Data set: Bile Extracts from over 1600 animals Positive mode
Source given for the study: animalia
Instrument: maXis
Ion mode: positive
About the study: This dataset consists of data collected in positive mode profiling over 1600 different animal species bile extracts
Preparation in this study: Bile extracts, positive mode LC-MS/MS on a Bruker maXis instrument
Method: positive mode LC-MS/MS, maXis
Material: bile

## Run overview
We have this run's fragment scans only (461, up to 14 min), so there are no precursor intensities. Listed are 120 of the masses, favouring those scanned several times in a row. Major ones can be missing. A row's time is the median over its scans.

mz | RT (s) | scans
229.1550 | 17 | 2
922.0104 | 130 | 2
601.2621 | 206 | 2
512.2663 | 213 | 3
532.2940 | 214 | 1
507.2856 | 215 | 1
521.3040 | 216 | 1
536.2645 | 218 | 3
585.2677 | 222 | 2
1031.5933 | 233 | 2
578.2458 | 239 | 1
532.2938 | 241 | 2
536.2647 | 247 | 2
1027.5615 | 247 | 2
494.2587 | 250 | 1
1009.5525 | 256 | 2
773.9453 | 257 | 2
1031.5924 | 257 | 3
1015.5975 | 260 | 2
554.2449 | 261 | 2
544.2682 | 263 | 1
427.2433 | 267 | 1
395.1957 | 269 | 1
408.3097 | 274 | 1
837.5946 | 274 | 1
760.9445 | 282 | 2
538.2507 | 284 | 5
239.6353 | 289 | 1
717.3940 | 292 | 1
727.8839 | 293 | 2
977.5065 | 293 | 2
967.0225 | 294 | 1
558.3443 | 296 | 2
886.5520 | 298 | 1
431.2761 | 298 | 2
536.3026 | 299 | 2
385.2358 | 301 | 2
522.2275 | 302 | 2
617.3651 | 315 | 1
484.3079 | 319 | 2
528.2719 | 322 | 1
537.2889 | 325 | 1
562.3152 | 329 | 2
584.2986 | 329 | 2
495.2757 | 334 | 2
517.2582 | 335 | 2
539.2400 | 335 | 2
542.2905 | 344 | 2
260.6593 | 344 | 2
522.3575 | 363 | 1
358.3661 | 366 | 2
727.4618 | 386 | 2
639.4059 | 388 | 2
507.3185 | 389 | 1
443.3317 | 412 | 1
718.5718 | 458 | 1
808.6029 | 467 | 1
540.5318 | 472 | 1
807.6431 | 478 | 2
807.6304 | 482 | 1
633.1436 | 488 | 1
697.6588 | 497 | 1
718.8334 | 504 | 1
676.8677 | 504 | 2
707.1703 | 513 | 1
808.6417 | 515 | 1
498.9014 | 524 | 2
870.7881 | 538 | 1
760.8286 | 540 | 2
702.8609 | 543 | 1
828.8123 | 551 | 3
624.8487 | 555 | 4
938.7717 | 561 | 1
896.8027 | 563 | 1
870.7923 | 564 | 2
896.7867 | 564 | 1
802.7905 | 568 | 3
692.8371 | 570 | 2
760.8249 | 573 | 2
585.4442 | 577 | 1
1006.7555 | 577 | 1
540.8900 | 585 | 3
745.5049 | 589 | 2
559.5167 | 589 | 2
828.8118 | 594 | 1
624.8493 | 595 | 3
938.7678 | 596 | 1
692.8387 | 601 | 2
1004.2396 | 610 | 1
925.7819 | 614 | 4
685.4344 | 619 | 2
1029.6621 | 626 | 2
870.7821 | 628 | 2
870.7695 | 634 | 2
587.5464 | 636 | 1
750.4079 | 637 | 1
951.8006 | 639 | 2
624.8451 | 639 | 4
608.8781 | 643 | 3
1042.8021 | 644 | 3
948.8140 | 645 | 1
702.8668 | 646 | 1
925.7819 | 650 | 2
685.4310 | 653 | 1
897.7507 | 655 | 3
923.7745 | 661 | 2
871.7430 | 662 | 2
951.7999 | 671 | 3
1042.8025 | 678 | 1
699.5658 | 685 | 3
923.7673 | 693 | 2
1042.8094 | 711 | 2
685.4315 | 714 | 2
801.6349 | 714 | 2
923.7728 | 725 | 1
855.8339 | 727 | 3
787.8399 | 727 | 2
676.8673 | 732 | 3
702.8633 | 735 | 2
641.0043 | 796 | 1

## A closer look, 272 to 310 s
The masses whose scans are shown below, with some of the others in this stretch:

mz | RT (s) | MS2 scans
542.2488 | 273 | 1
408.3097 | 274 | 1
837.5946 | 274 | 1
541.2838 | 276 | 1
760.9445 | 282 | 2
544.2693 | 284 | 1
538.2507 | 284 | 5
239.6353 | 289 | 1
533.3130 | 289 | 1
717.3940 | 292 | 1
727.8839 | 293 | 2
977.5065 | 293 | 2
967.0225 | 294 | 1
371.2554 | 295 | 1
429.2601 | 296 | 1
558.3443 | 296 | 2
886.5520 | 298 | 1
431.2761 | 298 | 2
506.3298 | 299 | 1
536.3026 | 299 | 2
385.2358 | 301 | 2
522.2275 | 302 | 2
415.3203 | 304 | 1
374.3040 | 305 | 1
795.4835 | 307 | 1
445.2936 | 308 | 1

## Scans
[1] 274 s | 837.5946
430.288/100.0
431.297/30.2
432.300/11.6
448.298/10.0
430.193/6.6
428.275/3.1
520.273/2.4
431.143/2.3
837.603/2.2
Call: Likely formula C24H41NO4 ([2M+Na]+, ion C48H82N2NaO8+). This ion alone may not settle the call. (p = 0.85)

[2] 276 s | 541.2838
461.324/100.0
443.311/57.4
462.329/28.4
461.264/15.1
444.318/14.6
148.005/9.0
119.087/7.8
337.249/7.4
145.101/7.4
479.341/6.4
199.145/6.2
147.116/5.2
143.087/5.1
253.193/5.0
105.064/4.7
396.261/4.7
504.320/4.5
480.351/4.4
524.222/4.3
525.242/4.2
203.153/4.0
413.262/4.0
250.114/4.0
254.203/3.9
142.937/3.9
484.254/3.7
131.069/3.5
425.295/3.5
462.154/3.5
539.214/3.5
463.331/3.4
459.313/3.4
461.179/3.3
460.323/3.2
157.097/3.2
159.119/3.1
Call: [M+Na]+ of C26H46O8S; probably CC(CCC(CCO)OS(=O)(=O)O)C1CCC2C3C(O)CC4CC(O)CCC4(C)C3CC(O)C12C or a near isomer. (p = 0.72). Likely class: Steroids and steroid derivatives.
Peaks: m/z 461.324 C26H46NaO5+; m/z 443.311 C26H44NaO4+; m/z 147.116 C11H15+; m/z 145.101 C11H13+; m/z 143.087 C11H11+; m/z 119.087 C9H11+

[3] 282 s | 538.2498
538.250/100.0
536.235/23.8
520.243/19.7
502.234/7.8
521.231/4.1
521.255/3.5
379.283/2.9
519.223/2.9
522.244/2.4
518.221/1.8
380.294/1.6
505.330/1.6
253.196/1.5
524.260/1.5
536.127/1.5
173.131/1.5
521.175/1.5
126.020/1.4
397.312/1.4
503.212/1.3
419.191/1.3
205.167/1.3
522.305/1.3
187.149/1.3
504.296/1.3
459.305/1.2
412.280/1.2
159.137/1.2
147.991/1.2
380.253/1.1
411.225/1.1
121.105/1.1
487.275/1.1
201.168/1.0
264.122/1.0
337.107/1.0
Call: Losses from the precursor: H2O to 520.243. Candidate ion formulas, none certain: C26H42ClNNaO7+ 0.18. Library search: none.

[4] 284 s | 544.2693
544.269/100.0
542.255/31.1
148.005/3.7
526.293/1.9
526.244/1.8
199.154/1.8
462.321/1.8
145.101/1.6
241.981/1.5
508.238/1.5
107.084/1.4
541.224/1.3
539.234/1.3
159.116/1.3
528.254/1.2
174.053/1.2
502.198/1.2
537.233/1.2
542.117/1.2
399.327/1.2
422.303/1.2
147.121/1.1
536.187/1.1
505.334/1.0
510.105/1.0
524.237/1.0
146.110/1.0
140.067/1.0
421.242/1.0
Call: By mass alone: 145.101 C11H13+. Candidate ion formulas, none certain: C28H43NNaO6S+ 0.12. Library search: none.

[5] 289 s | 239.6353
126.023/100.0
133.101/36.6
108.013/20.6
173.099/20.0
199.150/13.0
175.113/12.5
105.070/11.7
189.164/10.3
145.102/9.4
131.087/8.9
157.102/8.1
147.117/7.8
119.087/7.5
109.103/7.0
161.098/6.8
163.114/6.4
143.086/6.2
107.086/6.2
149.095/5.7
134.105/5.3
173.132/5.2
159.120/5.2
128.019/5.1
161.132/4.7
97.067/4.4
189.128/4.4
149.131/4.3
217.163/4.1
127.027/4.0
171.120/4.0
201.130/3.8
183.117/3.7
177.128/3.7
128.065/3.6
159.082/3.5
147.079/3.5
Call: Formula: undetermined. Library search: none.

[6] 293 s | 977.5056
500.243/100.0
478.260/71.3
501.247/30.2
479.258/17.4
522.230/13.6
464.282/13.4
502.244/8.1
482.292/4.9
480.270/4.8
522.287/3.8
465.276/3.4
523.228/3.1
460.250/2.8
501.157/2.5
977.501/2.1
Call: Likely formula C26H39NO5S ([2M+Na]+, ion C52H78N2NaO10S2+). This ion alone may not settle the call. (p = 0.76)

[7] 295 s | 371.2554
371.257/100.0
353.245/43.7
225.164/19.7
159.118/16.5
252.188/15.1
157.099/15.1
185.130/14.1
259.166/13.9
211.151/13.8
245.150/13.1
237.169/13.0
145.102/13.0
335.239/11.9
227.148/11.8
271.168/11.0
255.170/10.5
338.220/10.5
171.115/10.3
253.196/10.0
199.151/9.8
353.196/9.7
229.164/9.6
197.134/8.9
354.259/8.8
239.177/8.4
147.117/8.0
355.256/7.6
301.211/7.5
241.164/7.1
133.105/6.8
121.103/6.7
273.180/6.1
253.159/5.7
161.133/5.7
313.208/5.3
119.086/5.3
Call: Tentative composition C24H35O3+.

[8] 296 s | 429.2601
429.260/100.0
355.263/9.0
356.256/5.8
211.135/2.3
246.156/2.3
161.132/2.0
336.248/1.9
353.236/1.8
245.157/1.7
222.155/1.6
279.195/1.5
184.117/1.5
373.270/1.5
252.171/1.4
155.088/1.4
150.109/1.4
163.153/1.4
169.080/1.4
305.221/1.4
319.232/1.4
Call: Tentative composition C24H38NaO5+. This scan alone may not settle the call. (p = 0.84).
Peaks: m/z 429.260 C24H38NaO5+ precursor; m/z 373.270 C22H38NaO3+; m/z 161.132 C12H17+

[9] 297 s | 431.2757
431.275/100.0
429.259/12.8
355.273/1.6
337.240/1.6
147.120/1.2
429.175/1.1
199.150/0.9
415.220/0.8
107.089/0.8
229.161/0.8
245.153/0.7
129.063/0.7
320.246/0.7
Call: Tentative composition C24H40NaO5+.

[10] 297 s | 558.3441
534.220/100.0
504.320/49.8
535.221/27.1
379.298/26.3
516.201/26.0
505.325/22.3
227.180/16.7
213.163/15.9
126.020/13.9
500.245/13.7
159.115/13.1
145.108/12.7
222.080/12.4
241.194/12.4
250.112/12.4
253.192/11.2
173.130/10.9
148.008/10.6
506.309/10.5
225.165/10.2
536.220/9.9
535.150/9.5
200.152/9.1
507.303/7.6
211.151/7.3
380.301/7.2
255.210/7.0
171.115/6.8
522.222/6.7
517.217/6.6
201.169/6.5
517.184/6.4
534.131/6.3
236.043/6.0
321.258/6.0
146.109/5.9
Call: Likely formula C29H51NO7S ([M+H]+, ion C29H52NO7S+). Much of the strong signal is not assigned to this ion.

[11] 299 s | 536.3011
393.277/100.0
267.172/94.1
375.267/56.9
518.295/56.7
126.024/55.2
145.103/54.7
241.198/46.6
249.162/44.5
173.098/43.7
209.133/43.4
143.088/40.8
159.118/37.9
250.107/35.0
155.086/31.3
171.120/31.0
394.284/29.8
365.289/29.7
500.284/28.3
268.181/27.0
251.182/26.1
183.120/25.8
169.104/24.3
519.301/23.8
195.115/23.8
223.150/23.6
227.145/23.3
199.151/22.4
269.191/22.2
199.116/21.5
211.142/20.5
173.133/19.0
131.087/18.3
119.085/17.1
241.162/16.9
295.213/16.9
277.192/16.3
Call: Composition C29H46NO6S+; not identified further. (p = 0.95). Likely class: Steroids and steroid derivatives.
Peaks: m/z 518.295 C29H44NO5S+; m/z 500.284 C29H42NO4S+; m/z 393.277 C27H37O2+; m/z 375.267 C27H35O+; m/z 295.213 C14H31O6+; m/z 267.172 C19H23O+; m/z 251.182 C16H27S+; m/z 250.107 C13H16NO4+; m/z 249.162 C19H21+; m/z 241.198 C15H29S+; m/z 241.162 C14H25OS+; m/z 227.145 C13H23OS+; m/z 223.150 C14H23S+; m/z 209.133 C16H17+; m/z 199.151 C12H23S+; m/z 199.116 C11H19OS+; m/z 195.115 C15H15+; m/z 183.120 C11H19S+; m/z 173.133 C13H17+; m/z 173.098 C9H17OS+; m/z 171.120 C10H19S+; m/z 169.104 C10H17S+; m/z 159.118 C12H15+; m/z 155.086 C12H11+; m/z 145.103 C8H17S+; m/z 143.088 C8H15S+; m/z 131.087 C10H11+; m/z 119.085 C9H11+

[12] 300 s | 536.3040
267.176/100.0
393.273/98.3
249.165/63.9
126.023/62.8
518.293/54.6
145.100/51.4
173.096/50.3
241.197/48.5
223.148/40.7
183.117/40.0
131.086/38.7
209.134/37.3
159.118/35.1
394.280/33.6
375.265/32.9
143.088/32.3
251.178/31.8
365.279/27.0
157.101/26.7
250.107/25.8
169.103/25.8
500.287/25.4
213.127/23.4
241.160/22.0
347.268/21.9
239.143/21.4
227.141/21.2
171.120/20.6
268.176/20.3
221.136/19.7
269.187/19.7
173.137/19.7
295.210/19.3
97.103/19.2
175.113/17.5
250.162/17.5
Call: Composition C29H46NO6S+; not identified further. (p = 0.95).
Peaks: m/z 518.293 C29H44NO5S+; m/z 500.287 C29H42NO4S+; m/z 394.280 C23H40NO2S+; m/z 375.265 C27H35O+; m/z 268.176 C11H26NO6+; m/z 251.178 C19H23+; m/z 250.107 C13H16NO4+; m/z 241.197 C15H29S+; m/z 239.143 C17H19O+; m/z 227.141 C16H19O+; m/z 223.148 C17H19+; m/z 213.127 C15H17O+; m/z 209.134 C13H21S+; m/z 183.117 C14H15+; m/z 175.113 C9H19OS+; m/z 173.137 C10H21S+; m/z 173.096 C12H13O+; m/z 171.120 C10H19S+; m/z 169.103 C10H17S+; m/z 159.118 C12H15+; m/z 157.101 C12H13+; m/z 145.100 C11H13+; m/z 143.088 C8H15S+; m/z 131.086 C10H11+

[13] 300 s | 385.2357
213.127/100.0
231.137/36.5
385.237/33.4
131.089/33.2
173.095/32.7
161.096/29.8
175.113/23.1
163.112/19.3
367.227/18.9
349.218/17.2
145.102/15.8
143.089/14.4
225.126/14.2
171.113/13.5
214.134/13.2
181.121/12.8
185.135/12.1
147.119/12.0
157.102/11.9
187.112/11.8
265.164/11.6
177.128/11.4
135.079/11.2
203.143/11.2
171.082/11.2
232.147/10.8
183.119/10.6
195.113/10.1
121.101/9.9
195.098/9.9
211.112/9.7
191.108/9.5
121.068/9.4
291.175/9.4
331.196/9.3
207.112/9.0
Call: Composition C24H33O4+; not identified further. (p = 1.00).
Peaks: m/z 385.237 C24H33O4+ precursor; m/z 367.227 C24H31O3+; m/z 349.218 C24H29O2+; m/z 291.175 C21H23O+; m/z 231.137 C15H19O2+; m/z 225.126 C16H17O+; m/z 213.127 C15H17O+; m/z 211.112 C15H15O+; m/z 203.143 C14H19O+; m/z 187.112 C13H15O+; m/z 181.121 C11H17O2+; m/z 177.128 C12H17O+; m/z 173.095 C12H13O+; m/z 171.082 C12H11O+; m/z 163.112 C11H15O+; m/z 161.096 C11H13O+; m/z 157.102 C12H13+; m/z 145.102 C11H13+; m/z 135.079 C9H11O+; m/z 121.101 C9H13+

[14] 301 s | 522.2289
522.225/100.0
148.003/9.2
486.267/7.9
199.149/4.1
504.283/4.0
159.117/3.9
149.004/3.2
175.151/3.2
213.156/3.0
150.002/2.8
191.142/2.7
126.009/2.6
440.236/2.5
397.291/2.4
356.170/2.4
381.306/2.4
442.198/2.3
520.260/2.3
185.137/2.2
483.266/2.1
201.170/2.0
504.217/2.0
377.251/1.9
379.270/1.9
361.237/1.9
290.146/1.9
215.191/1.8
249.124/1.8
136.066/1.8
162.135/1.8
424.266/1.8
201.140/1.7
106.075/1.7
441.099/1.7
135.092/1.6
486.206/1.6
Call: Losses from the precursor: H2O to 504.217, 2 H2O to 486.206. By mass alone: 159.117 C12H15+. Formula: undetermined. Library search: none.

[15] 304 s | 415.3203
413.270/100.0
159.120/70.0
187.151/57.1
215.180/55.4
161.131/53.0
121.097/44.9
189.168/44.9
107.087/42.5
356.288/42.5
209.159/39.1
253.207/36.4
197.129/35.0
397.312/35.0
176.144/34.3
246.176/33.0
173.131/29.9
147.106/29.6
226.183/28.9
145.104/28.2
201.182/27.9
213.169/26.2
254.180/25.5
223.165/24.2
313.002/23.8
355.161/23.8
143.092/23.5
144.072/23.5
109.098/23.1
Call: Tentative composition C27H43O3+.

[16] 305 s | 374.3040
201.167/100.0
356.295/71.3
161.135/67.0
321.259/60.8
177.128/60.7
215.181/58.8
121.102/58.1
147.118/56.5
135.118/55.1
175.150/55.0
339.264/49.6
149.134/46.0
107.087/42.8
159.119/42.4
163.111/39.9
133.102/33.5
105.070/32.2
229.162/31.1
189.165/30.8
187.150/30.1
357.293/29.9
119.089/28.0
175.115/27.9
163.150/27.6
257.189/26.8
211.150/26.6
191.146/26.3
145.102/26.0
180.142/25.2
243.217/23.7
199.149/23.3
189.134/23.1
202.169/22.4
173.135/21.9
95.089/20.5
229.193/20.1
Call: Tentative composition C24H40NO2+. This ion alone may not settle the call.

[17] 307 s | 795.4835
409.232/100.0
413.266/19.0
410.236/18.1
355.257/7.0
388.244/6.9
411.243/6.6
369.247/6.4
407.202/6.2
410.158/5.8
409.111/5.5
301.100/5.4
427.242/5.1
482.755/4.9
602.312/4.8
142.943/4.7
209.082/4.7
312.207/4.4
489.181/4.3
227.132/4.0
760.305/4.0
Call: Tentative composition C48H68NaO8+. This ion alone may not settle the call. (p = 0.74).
Peaks: m/z 409.232 C24H34NaO4+; m/z 369.247 C17H37O8+; m/z 209.082 C11H13O4+

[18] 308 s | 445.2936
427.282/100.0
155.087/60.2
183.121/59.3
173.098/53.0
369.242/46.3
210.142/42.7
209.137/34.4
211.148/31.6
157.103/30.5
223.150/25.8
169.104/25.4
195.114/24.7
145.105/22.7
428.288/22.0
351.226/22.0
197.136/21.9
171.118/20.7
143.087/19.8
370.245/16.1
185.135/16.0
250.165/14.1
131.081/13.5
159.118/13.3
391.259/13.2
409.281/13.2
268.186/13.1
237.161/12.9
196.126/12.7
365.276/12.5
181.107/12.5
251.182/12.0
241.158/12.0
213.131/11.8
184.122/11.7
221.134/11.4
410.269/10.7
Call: Tentative composition C27H41O5+. This scan alone may not settle the call. Much of the strong signal is not assigned to this ion.

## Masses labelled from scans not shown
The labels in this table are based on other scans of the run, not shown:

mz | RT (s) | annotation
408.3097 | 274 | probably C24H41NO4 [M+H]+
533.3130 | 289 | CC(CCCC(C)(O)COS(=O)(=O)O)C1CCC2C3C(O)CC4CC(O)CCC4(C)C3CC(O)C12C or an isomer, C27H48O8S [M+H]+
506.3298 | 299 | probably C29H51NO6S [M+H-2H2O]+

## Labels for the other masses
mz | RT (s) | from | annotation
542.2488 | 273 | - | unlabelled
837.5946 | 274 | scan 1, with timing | probably [2M+Na]+ of the molecule that gives 408.3097 (C24H41NO4)
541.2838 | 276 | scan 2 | likely CC(CCC(CCO)OS(=O)(=O)O)C1CCC2C3C(O)CC4CC(O)CCC4(C)C3CC(O)C12C or an isomer, C26H46O8S [M+Na]+
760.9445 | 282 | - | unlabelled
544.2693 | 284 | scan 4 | unlabelled
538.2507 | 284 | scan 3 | unlabelled
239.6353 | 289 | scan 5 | unlabelled
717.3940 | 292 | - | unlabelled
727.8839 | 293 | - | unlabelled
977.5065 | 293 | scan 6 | probably C26H39NO5S [2M+Na]+
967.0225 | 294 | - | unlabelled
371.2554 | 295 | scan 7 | tentatively C24H35O3+
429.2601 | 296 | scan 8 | tentatively C24H38NaO5+
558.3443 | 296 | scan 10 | probably C29H51NO7S [M+H]+ (the spectrum may be mixed)
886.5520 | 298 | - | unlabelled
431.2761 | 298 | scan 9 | tentatively C24H40NaO5+
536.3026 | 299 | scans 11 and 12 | C29H46NO6S+
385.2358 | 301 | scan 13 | C24H33O4+
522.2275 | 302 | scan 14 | unlabelled
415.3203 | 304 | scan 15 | tentatively C27H43O3+
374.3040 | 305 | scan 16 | tentatively C24H40NO2+
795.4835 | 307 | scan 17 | tentatively C48H68NaO8+
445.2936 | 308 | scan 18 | tentatively C27H41O5+ (the spectrum may be mixed)

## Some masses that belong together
- At 274 s, 2 masses probably come from one molecule, C24H41NO4: 408.3097 [M+H]+ and 837.5946 [2M+Na]+.